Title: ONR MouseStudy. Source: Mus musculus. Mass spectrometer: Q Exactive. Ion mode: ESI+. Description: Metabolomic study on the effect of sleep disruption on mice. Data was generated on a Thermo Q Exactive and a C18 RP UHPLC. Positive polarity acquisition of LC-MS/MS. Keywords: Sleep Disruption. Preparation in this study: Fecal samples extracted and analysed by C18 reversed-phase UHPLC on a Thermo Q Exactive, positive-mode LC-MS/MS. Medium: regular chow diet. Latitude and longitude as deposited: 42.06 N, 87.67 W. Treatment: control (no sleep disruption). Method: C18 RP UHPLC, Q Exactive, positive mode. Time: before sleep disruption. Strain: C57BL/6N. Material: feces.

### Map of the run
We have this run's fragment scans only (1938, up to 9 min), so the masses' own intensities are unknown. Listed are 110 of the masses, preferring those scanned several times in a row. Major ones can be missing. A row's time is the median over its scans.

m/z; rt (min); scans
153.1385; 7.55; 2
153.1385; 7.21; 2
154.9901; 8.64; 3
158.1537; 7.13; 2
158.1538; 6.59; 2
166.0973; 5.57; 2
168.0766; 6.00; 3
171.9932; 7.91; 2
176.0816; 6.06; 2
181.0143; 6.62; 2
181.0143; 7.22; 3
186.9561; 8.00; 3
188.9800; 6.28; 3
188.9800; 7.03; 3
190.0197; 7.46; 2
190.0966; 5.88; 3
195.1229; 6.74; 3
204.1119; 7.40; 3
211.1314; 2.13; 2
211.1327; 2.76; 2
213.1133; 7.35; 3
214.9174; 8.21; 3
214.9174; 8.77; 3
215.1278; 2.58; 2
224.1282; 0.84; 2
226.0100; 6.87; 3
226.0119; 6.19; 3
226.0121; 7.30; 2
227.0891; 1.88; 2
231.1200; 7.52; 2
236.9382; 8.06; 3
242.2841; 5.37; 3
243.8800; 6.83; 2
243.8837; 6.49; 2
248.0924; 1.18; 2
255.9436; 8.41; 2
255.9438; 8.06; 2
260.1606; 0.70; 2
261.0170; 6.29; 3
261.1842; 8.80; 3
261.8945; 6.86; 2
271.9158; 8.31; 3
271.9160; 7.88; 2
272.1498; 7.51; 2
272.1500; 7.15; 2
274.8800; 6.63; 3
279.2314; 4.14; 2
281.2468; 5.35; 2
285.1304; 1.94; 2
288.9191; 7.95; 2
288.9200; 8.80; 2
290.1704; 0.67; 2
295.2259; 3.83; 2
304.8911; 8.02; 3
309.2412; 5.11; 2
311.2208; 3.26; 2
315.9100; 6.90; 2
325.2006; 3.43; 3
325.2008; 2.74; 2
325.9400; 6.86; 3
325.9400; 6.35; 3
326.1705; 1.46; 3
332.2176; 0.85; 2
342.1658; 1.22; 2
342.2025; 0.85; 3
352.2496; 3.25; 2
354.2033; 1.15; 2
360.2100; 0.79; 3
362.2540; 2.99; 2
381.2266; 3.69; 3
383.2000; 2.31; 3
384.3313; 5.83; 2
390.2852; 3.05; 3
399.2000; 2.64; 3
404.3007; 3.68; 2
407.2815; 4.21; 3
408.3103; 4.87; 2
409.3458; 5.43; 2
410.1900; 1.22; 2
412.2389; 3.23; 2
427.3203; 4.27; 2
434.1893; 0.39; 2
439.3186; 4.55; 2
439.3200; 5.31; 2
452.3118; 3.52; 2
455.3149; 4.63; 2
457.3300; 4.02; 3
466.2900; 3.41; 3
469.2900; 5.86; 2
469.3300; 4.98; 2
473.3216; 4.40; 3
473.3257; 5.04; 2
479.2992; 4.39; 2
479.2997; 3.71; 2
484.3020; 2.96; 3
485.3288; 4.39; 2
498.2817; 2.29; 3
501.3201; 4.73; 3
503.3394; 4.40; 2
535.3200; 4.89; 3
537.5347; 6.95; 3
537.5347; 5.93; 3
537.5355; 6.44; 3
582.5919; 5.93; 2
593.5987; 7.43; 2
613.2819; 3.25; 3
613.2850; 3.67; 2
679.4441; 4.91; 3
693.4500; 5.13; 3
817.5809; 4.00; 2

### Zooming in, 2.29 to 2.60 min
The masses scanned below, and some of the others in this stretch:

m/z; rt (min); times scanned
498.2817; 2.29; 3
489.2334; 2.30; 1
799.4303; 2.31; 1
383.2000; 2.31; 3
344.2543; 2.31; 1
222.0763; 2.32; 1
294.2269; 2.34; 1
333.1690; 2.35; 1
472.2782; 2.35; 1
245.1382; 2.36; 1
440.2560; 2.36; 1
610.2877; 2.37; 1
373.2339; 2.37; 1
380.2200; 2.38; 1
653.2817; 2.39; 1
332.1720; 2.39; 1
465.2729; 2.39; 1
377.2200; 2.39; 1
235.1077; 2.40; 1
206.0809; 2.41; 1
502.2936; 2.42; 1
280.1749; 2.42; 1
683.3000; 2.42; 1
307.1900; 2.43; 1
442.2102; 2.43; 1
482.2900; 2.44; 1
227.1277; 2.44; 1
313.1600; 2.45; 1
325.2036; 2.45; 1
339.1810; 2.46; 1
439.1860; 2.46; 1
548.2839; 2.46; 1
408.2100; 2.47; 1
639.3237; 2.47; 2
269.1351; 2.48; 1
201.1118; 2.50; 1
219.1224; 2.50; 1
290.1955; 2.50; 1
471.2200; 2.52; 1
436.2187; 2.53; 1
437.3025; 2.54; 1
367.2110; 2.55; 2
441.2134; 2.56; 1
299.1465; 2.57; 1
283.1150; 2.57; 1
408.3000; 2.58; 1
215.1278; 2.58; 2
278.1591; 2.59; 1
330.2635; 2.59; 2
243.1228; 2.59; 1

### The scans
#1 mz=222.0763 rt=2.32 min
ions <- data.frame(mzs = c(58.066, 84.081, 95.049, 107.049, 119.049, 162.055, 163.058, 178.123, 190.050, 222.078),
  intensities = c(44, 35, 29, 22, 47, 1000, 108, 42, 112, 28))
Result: Ion C11H12NO4+, likely [M+H]+ of C11H11NO4; structure open. Estimated probability 0.95.
Peak assignments:
m/z 222.078 C11H12NO4+ (precursor)
m/z 190.050 C10H8NO3+ loss of CH4O
m/z 162.055 C9H8NO2+ loss of C2H4O2
m/z 119.049 C8H7O+
m/z 58.066 C3H8N+
Structure candidates for C11H11NO4 [M+H]+, most likely first:
Methyl 5-hydroxyoxindole-3-acetate, COC(=O)CC1C(=O)Nc2ccc(O)cc21: 12%
not listed: 88%

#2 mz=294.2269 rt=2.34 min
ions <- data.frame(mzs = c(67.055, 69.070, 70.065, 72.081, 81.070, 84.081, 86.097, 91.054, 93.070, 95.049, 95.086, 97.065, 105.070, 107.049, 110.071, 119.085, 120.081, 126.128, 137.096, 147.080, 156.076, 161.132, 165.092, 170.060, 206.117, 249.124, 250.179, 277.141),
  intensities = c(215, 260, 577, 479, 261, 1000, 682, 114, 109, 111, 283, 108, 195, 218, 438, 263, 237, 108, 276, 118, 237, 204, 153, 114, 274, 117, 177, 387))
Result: Low-mass fragments fit 126.128 C8H16N+, 120.081 C8H10N+, 105.070 C8H9+, 95.086 C7H11+, 93.070 C7H9+, 91.054 C7H7+, 86.097 C5H12N+, 84.081 C5H10N+, 81.070 C6H9+, 72.081 C4H10N+, 70.065 C4H8N+, 69.070 C5H9+, 67.055 C5H7+. Ranked ion formulas (unconfirmed): C14H32NO5+, score 0.20.

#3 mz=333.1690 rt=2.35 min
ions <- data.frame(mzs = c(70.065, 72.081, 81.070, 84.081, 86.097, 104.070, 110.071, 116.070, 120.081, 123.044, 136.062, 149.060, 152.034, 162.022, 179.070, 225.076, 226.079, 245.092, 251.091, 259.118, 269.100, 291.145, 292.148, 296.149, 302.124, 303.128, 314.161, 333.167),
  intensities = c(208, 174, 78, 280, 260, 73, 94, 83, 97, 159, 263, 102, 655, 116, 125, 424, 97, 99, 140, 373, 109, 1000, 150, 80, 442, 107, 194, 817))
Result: Low-mass fragments fit 120.081 C8H10N+, 116.070 C5H10NO2+, 104.070 C4H10NO2+, 86.097 C5H12N+, 84.081 C5H10N+, 81.070 C6H9+, 72.081 C4H10N+, 70.065 C4H8N+.

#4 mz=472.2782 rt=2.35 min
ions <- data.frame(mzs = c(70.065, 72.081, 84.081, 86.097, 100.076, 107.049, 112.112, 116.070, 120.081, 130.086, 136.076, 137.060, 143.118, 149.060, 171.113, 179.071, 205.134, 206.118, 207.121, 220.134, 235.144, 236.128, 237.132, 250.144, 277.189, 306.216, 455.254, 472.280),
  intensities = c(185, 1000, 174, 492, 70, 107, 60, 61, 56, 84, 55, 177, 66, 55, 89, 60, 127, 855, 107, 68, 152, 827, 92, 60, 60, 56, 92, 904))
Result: Ion C26H38N3O5+, likely [M+H]+ of C26H37N3O5; structure open. Estimated probability 0.86. Class: Phenols. This scan alone may not settle the call.
Peak assignments:
m/z 472.280 C26H38N3O5+ (precursor)
m/z 455.254 C26H35N2O5+ loss of NH3
m/z 306.216 C17H28N3O2+
m/z 277.189 C16H25N2O2+
m/z 250.144 C14H20NO3+
m/z 236.128 C13H18NO3+
m/z 235.144 C13H19N2O2+
m/z 220.134 C13H18NO2+
m/z 206.118 C12H16NO2+
m/z 205.134 C12H17N2O+
m/z 179.071 C10H11O3+
m/z 171.113 C8H15N2O2+
m/z 149.060 C9H9O2+
m/z 143.118 C7H15N2O+
m/z 137.060 C8H9O2+
m/z 136.076 C8H10NO+
m/z 130.086 C6H12NO2+
m/z 120.081 C8H10N+
m/z 116.070 C5H10NO2+
m/z 112.112 C7H14N+
m/z 107.049 C7H7O+
m/z 100.076 C5H10NO+
m/z 86.097 C5H12N+
m/z 84.081 C5H10N+
m/z 72.081 C4H10N+
m/z 70.065 C4H8N+
Structure candidates for C26H37N3O5 [M+H]+, most likely first:
COc1cc(CCC(=O)NCCCN(CCCCN)C(=O)CCc2ccc(O)cc2)ccc1O (in silico): 10%
COc1cc(CCC(=O)N(CCCCN)CCCNC(=O)CCc2ccc(O)cc2)ccc1O (in silico): 4%
not listed: 86%

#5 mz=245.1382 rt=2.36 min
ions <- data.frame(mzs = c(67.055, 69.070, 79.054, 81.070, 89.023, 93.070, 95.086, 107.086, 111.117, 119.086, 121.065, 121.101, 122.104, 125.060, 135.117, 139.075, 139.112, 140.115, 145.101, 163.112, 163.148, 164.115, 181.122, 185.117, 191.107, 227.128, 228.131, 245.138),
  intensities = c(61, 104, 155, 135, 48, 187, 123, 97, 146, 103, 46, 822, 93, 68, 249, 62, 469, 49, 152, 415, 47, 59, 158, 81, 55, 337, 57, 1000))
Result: Ion formula C12H21O5+; adduct and structure open. Estimated probability 1.00.
Peak assignments:
m/z 245.138 C12H21O5+ (precursor)
m/z 227.128 C12H19O4+ loss of H2O
m/z 191.107 C12H15O2+ loss of 3 H2O
m/z 185.117 C10H17O3+ loss of C2H4O2
m/z 181.122 C11H17O2+ loss of CH2O2 + H2O
m/z 163.112 C11H15O+
m/z 145.101 C11H13+
m/z 139.112 C9H15O+
m/z 139.075 C8H11O2+
m/z 135.117 C10H15+
m/z 125.060 C7H9O2+
m/z 121.065 C8H9O+
m/z 119.086 C9H11+
m/z 111.117 C8H15+
m/z 107.086 C8H11+
m/z 95.086 C7H11+
m/z 93.070 C7H9+
m/z 89.023 C3H5O3+
m/z 81.070 C6H9+
m/z 79.054 C6H7+
m/z 69.070 C5H9+
m/z 67.055 C5H7+

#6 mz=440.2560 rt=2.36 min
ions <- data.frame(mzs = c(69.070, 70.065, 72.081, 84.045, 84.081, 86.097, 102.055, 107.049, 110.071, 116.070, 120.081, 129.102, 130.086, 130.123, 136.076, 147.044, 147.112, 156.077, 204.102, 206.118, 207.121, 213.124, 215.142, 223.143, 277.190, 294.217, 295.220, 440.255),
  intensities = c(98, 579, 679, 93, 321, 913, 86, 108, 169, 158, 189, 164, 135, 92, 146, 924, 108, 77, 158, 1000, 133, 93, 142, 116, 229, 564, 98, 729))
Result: Ion C25H34N3O4+, likely [M+H]+ of C25H33N3O4; structure open. This scan alone may not settle the call. Estimated probability 0.78.
Peak assignments:
m/z 440.255 C25H34N3O4+ (precursor)
m/z 294.217 C16H28N3O2+
m/z 277.190 C16H25N2O2+
m/z 223.143 C12H19N2O2+
m/z 213.124 C10H17N2O3+
m/z 206.118 C12H16NO2+
m/z 204.102 C12H14NO2+
m/z 156.077 C6H10N3O2+
m/z 147.112 C6H15N2O2+
m/z 147.044 C9H7O2+
m/z 136.076 C8H10NO+
m/z 130.123 C7H16NO+
m/z 130.086 C6H12NO2+
m/z 129.102 C6H13N2O+
m/z 120.081 C8H10N+
m/z 116.070 C5H10NO2+
m/z 110.071 C5H8N3+
m/z 107.049 C7H7O+
m/z 102.055 C4H8NO2+
m/z 86.097 C5H12N+
m/z 84.081 C5H10N+
m/z 84.045 C4H6NO+
m/z 72.081 C4H10N+
m/z 70.065 C4H8N+
m/z 69.070 C5H9+

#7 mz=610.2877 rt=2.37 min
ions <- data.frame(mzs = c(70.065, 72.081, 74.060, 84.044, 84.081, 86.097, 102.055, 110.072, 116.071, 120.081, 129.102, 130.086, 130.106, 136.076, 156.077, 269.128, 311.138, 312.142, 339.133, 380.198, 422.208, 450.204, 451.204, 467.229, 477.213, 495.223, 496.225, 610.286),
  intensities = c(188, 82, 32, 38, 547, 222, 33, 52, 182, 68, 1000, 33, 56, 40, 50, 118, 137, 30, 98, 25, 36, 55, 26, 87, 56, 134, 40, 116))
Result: Ion C31H40N5O8+, likely [M+H]+ of C31H39N5O8; structure open. Estimated probability 0.97. Class: Carboxylic acids and derivatives.
Peak assignments:
m/z 610.286 C31H40N5O8+ (precursor)
m/z 495.223 C26H31N4O6+
m/z 477.213 C26H29N4O5+
m/z 467.229 C25H31N4O5+
m/z 339.133 C19H19N2O4+
m/z 269.128 C16H17N2O2+
m/z 156.077 C6H10N3O2+
m/z 136.076 C8H10NO+
m/z 129.102 C6H13N2O+
m/z 120.081 C8H10N+
m/z 116.071 C5H10NO2+
m/z 110.072 C5H8N3+
m/z 86.097 C5H12N+
m/z 84.081 C5H10N+
m/z 72.081 C4H10N+
m/z 70.065 C4H8N+

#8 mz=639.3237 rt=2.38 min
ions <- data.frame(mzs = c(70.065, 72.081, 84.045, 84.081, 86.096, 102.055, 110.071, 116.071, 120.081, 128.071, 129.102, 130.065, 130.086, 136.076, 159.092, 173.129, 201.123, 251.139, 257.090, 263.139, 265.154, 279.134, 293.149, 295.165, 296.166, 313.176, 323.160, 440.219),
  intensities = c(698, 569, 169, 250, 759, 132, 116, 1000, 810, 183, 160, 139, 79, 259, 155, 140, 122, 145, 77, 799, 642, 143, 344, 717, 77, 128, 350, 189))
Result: Ion C30H47N4O11+, likely [M+H]+ of C30H46N4O11; structure open. Estimated probability 0.90. Class: Carboxylic acids and derivatives.
Peak assignments:
m/z 440.219 C26H32O6+•
m/z 323.160 C16H23N2O5+
m/z 313.176 C15H25N2O5+
m/z 295.165 C15H23N2O4+
m/z 293.149 C15H21N2O4+
m/z 279.134 C14H19N2O4+
m/z 265.154 C14H21N2O3+
m/z 263.139 C14H19N2O3+
m/z 251.139 C13H19N2O3+
m/z 201.123 C9H17N2O3+
m/z 173.129 C8H17N2O2+
m/z 159.092 C10H11N2+
m/z 136.076 C8H10NO+
m/z 130.086 C6H12NO2+
m/z 130.065 C9H8N+
m/z 129.102 C6H13N2O+
m/z 128.071 C6H10NO2+
m/z 120.081 C8H10N+
m/z 116.071 C5H10NO2+
m/z 110.071 C5H8N3+
m/z 102.055 C4H8NO2+
m/z 86.096 C5H12N+
m/z 84.081 C5H10N+
m/z 84.045 C4H6NO+
m/z 72.081 C4H10N+
m/z 70.065 C4H8N+
Structure candidates for C30H46N4O11 [M+H]+, most likely first:
CC(C)CC(NC(=O)C(NCC(=O)C(O)C(O)C(O)CO)C(C)O)C(=O)NC(Cc1ccccc1)C(=O)N1CCCC1C(=O)O (in silico): 11%
CCC(C)C(NC(=O)C(NCC(=O)C(O)C(O)C(O)CO)C(C)O)C(=O)NC(Cc1ccccc1)C(=O)N1CCCC1C(=O)O (in silico): 10%
not listed: 79%

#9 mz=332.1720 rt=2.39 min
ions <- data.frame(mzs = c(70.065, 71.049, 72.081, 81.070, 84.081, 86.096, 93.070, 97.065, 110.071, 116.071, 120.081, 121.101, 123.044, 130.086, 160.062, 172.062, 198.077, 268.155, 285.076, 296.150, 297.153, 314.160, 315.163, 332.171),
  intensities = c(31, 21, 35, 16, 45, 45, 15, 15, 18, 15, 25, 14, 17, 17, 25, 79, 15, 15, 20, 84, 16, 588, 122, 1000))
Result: Precursor loses H2O to 314.160, 2 H2O to 296.150. Low-mass fragments fit 86.096 C5H12N+, 84.081 C5H10N+, 72.081 C4H10N+, 70.065 C4H8N+.

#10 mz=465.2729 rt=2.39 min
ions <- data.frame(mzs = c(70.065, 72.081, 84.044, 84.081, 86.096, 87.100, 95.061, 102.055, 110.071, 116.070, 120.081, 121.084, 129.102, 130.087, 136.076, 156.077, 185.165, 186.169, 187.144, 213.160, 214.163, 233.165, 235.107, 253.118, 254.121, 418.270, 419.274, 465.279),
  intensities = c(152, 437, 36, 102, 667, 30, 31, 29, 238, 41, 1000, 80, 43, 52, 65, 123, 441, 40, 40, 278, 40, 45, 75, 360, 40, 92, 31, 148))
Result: Ion C23H37N4O6+, likely [M+H]+ of C23H36N4O6; structure open. Estimated probability 0.98. Class: Polypeptides.
Peak assignments:
m/z 253.118 C12H17N2O4+
m/z 235.107 C12H15N2O3+
m/z 233.165 C14H21N2O+
m/z 213.160 C11H21N2O2+
m/z 185.165 C10H21N2O+
m/z 156.077 C6H10N3O2+
m/z 136.076 C8H10NO+
m/z 130.087 C6H12NO2+
m/z 129.102 C6H13N2O+
m/z 120.081 C8H10N+
m/z 116.070 C5H10NO2+
m/z 110.071 C5H8N3+
m/z 86.096 C5H12N+
m/z 84.081 C5H10N+
m/z 72.081 C4H10N+
m/z 70.065 C4H8N+
Structure candidates for C23H36N4O6 [M+H]+, most likely first:
CC(C)CC(NC(=O)C(N)C(C)C)C(=O)NC(Cc1ccccc1)C(=O)NC(CO)C(=O)O (in silico): 13%
CCC(C)C(NC(=O)C(N)C(C)C)C(=O)NC(Cc1ccccc1)C(=O)NC(CO)C(=O)O (in silico): 5%
not listed: 82%

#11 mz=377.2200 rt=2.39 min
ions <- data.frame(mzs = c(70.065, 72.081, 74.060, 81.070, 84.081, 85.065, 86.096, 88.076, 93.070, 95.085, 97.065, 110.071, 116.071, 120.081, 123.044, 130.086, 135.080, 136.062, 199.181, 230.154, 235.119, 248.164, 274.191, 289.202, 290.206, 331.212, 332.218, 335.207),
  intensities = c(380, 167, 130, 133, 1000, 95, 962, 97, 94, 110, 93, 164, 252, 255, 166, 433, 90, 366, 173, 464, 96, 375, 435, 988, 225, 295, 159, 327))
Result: Low-mass fragments fit 120.081 C8H10N+, 116.071 C5H10NO2+, 110.071 C5H8N3+, 95.085 C7H11+, 93.070 C7H9+, 88.076 C4H10NO+, 86.096 C5H12N+, 84.081 C5H10N+, 81.070 C6H9+, 74.060 C3H8NO+, 72.081 C4H10N+, 70.065 C4H8N+. Ranked ion formulas (unconfirmed): C19H29N4O4+, score 0.14.

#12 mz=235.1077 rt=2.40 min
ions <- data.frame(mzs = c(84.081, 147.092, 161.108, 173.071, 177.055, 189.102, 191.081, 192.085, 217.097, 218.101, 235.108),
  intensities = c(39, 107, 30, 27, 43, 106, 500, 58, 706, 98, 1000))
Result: Ion formula C12H15N2O3+; adduct and structure open. Estimated probability 1.00.
Peak assignments:
m/z 235.108 C12H15N2O3+ (precursor)
m/z 217.097 C12H13N2O2+ loss of H2O
m/z 191.081 C10H11N2O2+ loss of C2H4O
m/z 189.102 C11H13N2O+ loss of CH2O2
m/z 177.055 C10H9O3+ loss of C2H6N2
m/z 161.108 C10H13N2+ loss of C2H2O3
m/z 147.092 C9H11N2+ loss of C3H4O3
m/z 84.081 C5H10N+

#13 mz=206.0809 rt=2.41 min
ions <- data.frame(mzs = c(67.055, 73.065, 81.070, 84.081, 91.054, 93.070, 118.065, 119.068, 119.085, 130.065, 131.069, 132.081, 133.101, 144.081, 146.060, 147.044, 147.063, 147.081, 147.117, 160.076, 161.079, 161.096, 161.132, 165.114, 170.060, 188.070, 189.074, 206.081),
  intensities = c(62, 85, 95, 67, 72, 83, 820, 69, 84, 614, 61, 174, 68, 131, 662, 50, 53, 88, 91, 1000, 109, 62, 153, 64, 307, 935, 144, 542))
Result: Level 2: Indolelactic acid | C11H11NO3 | [M+H]+ | c1ccc2c(CC(O)C(=O)O)c[nH]c2c1. Belongs to Organoheterocyclic compounds / Indoles and derivatives.
Peak assignments:
m/z 206.081 C11H12NO3+ (precursor)
m/z 188.070 C11H10NO2+ loss of H2O
m/z 170.060 C11H8NO+ loss of 2 H2O
m/z 160.076 C10H10NO+ loss of CH2O2
m/z 146.060 C9H8NO+ loss of C2H4O2
m/z 144.081 C10H10N+ loss of CH2O3
m/z 132.081 C9H10N+ loss of C2H2O3
m/z 130.065 C9H8N+ indolylmethyl (quinolinium)
m/z 118.065 C8H8N+ loss of C3H4O3

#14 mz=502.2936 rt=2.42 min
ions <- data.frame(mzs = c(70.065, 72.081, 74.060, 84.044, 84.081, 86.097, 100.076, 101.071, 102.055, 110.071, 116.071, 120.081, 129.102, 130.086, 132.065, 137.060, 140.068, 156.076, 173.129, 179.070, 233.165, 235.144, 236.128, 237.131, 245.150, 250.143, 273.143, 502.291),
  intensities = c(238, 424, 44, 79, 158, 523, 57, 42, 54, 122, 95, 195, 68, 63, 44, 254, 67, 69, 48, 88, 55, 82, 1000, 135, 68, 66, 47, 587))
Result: Ion C27H40N3O6+, likely [M+H]+ of C27H39N3O6; structure open. Estimated probability 0.96. Class: Phenols.
Peak assignments:
m/z 502.291 C27H40N3O6+ (precursor)
m/z 273.143 C12H21N2O5+
m/z 250.143 C14H20NO3+
m/z 245.150 C11H21N2O4+
m/z 236.128 C13H18NO3+
m/z 235.144 C13H19N2O2+
m/z 233.165 C14H21N2O+
m/z 179.070 C10H11O3+
m/z 173.129 C8H17N2O2+
m/z 156.076 C6H10N3O2+
m/z 137.060 C8H9O2+
m/z 132.065 C5H10NO3+
m/z 130.086 C6H12NO2+
m/z 129.102 C6H13N2O+
m/z 120.081 C8H10N+
m/z 116.071 C5H10NO2+
m/z 110.071 C5H8N3+
m/z 102.055 C4H8NO2+
m/z 101.071 C4H9N2O+
m/z 100.076 C5H10NO+
m/z 86.097 C5H12N+
m/z 84.081 C5H10N+
m/z 84.044 C4H6NO+
m/z 74.060 C3H8NO+
m/z 72.081 C4H10N+
m/z 70.065 C4H8N+
Structure candidates for C27H39N3O6 [M+H]+, most likely first:
COc1cc(CCC(=O)NCCCCNCCCNC(=O)CCc2ccc(O)c(OC)c2)ccc1O (in silico): 7%
COc1cc(CCC(=O)NCCCN(CCCCN)C(=O)CCc2ccc(O)c(OC)c2)ccc1O (in silico): 3%
not listed: 90%

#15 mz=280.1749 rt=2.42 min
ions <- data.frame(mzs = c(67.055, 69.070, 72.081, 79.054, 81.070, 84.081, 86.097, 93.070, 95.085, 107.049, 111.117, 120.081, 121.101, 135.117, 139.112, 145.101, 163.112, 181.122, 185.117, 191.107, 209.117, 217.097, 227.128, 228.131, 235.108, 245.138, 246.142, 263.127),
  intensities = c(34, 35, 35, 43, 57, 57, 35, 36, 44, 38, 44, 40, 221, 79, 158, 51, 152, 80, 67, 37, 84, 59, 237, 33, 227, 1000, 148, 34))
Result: Ion C12H26NO6+, likely [M+NH4]+ of C12H22O6; structure open. Estimated probability 0.95.
Peak assignments:
m/z 245.138 C12H21O5+ loss of H2O + NH3
m/z 227.128 C12H19O4+ loss of 2 H2O + NH3
m/z 209.117 C12H17O3+
m/z 185.117 C10H17O3+
m/z 181.122 C11H17O2+
m/z 163.112 C11H15O+
m/z 145.101 C11H13+
m/z 139.112 C9H15O+
m/z 135.117 C10H15+
m/z 111.117 C8H15+
m/z 95.085 C7H11+
m/z 81.070 C6H9+
m/z 79.054 C6H7+

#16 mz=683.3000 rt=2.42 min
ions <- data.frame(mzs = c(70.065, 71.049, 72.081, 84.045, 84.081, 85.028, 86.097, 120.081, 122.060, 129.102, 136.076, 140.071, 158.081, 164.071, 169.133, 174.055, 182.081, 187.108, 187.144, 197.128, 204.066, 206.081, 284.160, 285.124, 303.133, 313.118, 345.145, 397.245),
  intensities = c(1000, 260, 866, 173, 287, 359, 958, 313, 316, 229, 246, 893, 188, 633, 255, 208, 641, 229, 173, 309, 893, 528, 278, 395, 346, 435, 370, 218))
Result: C27H47N4O16+ fits the precursor's mass; [M+H]+ of C27H46N4O16. Structure not assigned.
Peak assignments:
m/z 345.145 C18H21N2O5+
m/z 313.118 C17H17N2O4+
m/z 303.133 C16H19N2O4+
m/z 285.124 C16H17N2O3+
m/z 284.160 C13H22N3O4+
m/z 206.081 C11H12NO3+
m/z 204.066 C11H10NO3+
m/z 197.128 C10H17N2O2+
m/z 187.144 C9H19N2O2+
m/z 187.108 C8H15N2O3+
m/z 182.081 C9H12NO3+
m/z 174.055 C10H8NO2+
m/z 169.133 C9H17N2O+
m/z 164.071 C9H10NO2+
m/z 158.081 C7H12NO3+
m/z 140.071 C7H10NO2+
m/z 136.076 C8H10NO+
m/z 129.102 C6H13N2O+
m/z 122.060 C7H8NO+
m/z 120.081 C8H10N+
m/z 86.097 C5H12N+
m/z 85.028 C4H5O2+
m/z 84.081 C5H10N+
m/z 84.045 C4H6NO+
m/z 72.081 C4H10N+
m/z 71.049 C4H7O+
m/z 70.065 C4H8N+

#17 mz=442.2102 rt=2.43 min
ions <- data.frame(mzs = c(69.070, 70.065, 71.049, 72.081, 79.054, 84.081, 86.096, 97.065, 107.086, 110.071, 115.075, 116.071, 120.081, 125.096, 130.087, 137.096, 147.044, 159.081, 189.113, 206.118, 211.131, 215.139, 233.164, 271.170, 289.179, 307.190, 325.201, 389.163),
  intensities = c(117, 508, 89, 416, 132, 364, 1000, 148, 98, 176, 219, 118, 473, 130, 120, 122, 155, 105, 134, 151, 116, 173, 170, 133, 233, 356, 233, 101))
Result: Low-mass fragments fit 130.087 C6H12NO2+, 120.081 C8H10N+, 116.071 C5H10NO2+, 107.086 C8H11+, 86.096 C5H12N+, 84.081 C5H10N+, 79.054 C6H7+, 72.081 C4H10N+, 71.049 C4H7O+, 70.065 C4H8N+, 69.070 C5H9+.

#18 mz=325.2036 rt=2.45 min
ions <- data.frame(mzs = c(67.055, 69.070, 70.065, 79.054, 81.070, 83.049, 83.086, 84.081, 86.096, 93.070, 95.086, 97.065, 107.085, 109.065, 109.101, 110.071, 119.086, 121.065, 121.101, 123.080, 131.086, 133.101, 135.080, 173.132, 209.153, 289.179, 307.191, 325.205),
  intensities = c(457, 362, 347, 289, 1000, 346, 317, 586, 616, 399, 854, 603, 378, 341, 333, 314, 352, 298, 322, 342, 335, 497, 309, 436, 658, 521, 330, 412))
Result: Low-mass fragments fit 173.132 C13H17+, 131.086 C10H11+, 119.086 C9H11+, 109.101 C8H13+, 107.085 C8H11+, 95.086 C7H11+, 93.070 C7H9+, 86.096 C5H12N+, 84.081 C5H10N+, 83.086 C6H11+, 81.070 C6H9+, 79.054 C6H7+, 70.065 C4H8N+, 69.070 C5H9+, 67.055 C5H7+. Ranked ion formulas (unconfirmed): C17H30N2O2P+, score 0.11.

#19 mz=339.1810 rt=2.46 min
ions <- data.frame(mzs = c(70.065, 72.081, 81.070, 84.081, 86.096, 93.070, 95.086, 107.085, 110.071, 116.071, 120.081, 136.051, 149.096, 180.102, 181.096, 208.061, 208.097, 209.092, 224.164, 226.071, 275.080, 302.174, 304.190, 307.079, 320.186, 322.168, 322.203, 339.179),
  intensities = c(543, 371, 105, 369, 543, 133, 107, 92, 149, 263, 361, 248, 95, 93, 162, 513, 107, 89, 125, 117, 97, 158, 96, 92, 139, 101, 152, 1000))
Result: Low-mass fragments fit 120.081 C8H10N+, 116.071 C5H10NO2+, 107.085 C8H11+, 95.086 C7H11+, 93.070 C7H9+, 86.096 C5H12N+, 84.081 C5H10N+, 81.070 C6H9+, 72.081 C4H10N+, 70.065 C4H8N+.

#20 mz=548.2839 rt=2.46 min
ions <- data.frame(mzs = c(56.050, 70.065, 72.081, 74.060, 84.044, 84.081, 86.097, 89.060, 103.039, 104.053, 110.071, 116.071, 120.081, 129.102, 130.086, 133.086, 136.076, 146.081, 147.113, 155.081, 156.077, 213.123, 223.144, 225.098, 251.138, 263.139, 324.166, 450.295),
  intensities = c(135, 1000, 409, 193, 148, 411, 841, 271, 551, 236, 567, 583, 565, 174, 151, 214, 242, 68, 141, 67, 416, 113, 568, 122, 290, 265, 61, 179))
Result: Low-mass fragments fit 147.113 C6H15N2O2+, 146.081 C6H12NO3+, 120.081 C8H10N+, 116.071 C5H10NO2+, 103.039 C4H7O3+, 89.060 C4H9O2+, 86.097 C5H12N+, 84.081 C5H10N+, 84.044 C4H6NO+, 74.060 C3H8NO+, 72.081 C4H10N+, 70.065 C4H8N+, 56.050 C3H6N+.

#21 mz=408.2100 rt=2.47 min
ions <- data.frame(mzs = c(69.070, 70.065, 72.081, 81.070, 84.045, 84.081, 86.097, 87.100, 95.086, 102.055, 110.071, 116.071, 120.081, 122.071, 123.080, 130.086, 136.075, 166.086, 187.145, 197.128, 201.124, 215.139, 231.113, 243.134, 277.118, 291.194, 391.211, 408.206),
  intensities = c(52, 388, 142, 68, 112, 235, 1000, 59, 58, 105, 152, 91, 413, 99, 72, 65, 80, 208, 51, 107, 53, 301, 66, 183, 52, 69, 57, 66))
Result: Ion C20H30N3O6+, likely [M+H]+ of C20H29N3O6; structure open. Estimated probability 0.96.
Peak assignments:
m/z 277.118 C14H17N2O4+
m/z 243.134 C11H19N2O4+
m/z 231.113 C13H15N2O2+
m/z 215.139 C10H19N2O3+
m/z 201.124 C9H17N2O3+
m/z 197.128 C10H17N2O2+
m/z 187.145 C9H19N2O2+
m/z 166.086 C9H12NO2+
m/z 136.075 C8H10NO+
m/z 130.086 C6H12NO2+
m/z 123.080 C8H11O+
m/z 122.071 C6H8N3+
m/z 120.081 C8H10N+
m/z 116.071 C5H10NO2+
m/z 110.071 C5H8N3+
m/z 102.055 C4H8NO2+
m/z 95.086 C7H11+
m/z 86.097 C5H12N+
m/z 84.081 C5H10N+
m/z 84.045 C4H6NO+
m/z 81.070 C6H9+
m/z 72.081 C4H10N+
m/z 70.065 C4H8N+
m/z 69.070 C5H9+

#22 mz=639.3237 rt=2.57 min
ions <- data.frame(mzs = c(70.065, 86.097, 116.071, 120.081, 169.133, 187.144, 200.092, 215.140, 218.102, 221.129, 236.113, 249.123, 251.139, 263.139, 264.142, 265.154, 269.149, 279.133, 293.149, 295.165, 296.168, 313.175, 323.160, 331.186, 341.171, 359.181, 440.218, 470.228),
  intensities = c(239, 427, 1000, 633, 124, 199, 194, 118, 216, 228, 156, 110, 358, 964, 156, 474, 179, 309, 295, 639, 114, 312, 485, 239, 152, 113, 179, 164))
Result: Ion C30H47N4O11+, likely [M+H]+ of C30H46N4O11; structure open. Estimated probability 0.96. Class: Carboxylic acids and derivatives.
Peak assignments:
m/z 440.218 C26H32O6+•
m/z 359.181 C16H27N2O7+
m/z 341.171 C16H25N2O6+
m/z 331.186 C15H27N2O6+
m/z 323.160 C16H23N2O5+
m/z 313.175 C15H25N2O5+
m/z 295.165 C15H23N2O4+
m/z 293.149 C15H21N2O4+
m/z 279.133 C14H19N2O4+
m/z 269.149 C13H21N2O4+
m/z 265.154 C14H21N2O3+
m/z 263.139 C14H19N2O3+
m/z 251.139 C13H19N2O3+
m/z 249.123 C13H17N2O3+
m/z 236.113 C9H18NO6+
m/z 221.129 C12H17N2O2+
m/z 218.102 C9H16NO5+
m/z 215.140 C10H19N2O3+
m/z 200.092 C9H14NO4+
m/z 187.144 C9H19N2O2+
m/z 169.133 C9H17N2O+
m/z 120.081 C8H10N+
m/z 116.071 C5H10NO2+
m/z 86.097 C5H12N+
m/z 70.065 C4H8N+
Structure candidates for C30H46N4O11 [M+H]+, most likely first:
CC(C)CC(NC(=O)C(NCC(=O)C(O)C(O)C(O)CO)C(C)O)C(=O)NC(Cc1ccccc1)C(=O)N1CCCC1C(=O)O (in silico): 18%
not listed: 82%

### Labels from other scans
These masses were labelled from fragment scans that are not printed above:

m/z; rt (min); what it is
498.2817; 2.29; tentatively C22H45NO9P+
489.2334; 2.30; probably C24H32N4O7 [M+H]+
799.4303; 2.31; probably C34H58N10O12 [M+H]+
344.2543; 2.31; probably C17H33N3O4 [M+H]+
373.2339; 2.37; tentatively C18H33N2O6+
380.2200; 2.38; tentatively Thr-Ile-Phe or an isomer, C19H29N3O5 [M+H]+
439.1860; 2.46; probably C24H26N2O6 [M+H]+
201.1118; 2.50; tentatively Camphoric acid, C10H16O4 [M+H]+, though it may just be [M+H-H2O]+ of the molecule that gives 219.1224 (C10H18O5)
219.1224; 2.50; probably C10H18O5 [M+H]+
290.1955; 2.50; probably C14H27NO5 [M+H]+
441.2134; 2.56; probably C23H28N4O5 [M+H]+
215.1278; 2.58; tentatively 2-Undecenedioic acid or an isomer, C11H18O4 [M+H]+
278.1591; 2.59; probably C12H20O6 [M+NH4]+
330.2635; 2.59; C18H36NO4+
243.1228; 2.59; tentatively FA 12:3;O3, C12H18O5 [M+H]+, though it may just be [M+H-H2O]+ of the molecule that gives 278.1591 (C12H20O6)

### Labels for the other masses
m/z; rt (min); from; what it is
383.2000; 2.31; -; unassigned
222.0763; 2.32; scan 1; probably C11H11NO4 [M+H]+
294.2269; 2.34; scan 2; unassigned
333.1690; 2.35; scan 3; unassigned
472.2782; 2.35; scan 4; probably C26H37N3O5 [M+H]+
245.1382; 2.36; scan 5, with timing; probably [M+H-H2O]+ of the molecule that gives 280.1749 (C12H22O6)
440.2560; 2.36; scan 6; probably C25H33N3O4 [M+H]+
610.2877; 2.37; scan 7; probably C31H39N5O8 [M+H]+
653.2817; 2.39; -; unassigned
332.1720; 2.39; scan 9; unassigned
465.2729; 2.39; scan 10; probably C23H36N4O6 [M+H]+
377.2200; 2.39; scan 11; unassigned
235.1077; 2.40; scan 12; C12H15N2O3+
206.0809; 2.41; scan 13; putatively Indolelactic acid, C11H11NO3 [M+H]+
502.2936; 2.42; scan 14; probably C27H39N3O6 [M+H]+
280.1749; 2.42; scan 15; probably C12H22O6 [M+NH4]+
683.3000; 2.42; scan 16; probably C27H46N4O16 [M+H]+
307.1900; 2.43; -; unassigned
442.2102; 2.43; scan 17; unassigned
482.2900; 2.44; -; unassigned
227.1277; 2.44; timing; probably [M+H-2H2O]+ of the molecule that gives 280.1749 (C12H22O6)
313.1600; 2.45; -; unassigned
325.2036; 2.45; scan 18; unassigned
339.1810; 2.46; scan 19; unassigned
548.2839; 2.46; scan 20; unassigned
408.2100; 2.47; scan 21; probably C20H29N3O6 [M+H]+
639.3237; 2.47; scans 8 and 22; probably C30H46N4O11 [M+H]+
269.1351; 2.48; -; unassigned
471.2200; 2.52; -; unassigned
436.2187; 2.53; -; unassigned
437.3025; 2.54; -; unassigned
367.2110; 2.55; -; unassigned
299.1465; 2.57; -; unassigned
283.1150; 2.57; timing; probably [M+Na]+ of the molecule that gives 278.1591 (C12H20O6)
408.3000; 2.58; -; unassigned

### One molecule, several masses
- At 2.42 min, 3 masses probably come from one molecule, C12H22O6: 280.1749 [M+NH4]+, 245.1382 [M+H-H2O]+ and 227.1277 [M+H-2H2O]+.
- At 2.59 min, 2 masses probably come from one molecule, C12H20O6: 278.1591 [M+NH4]+ and 283.1150 [M+Na]+.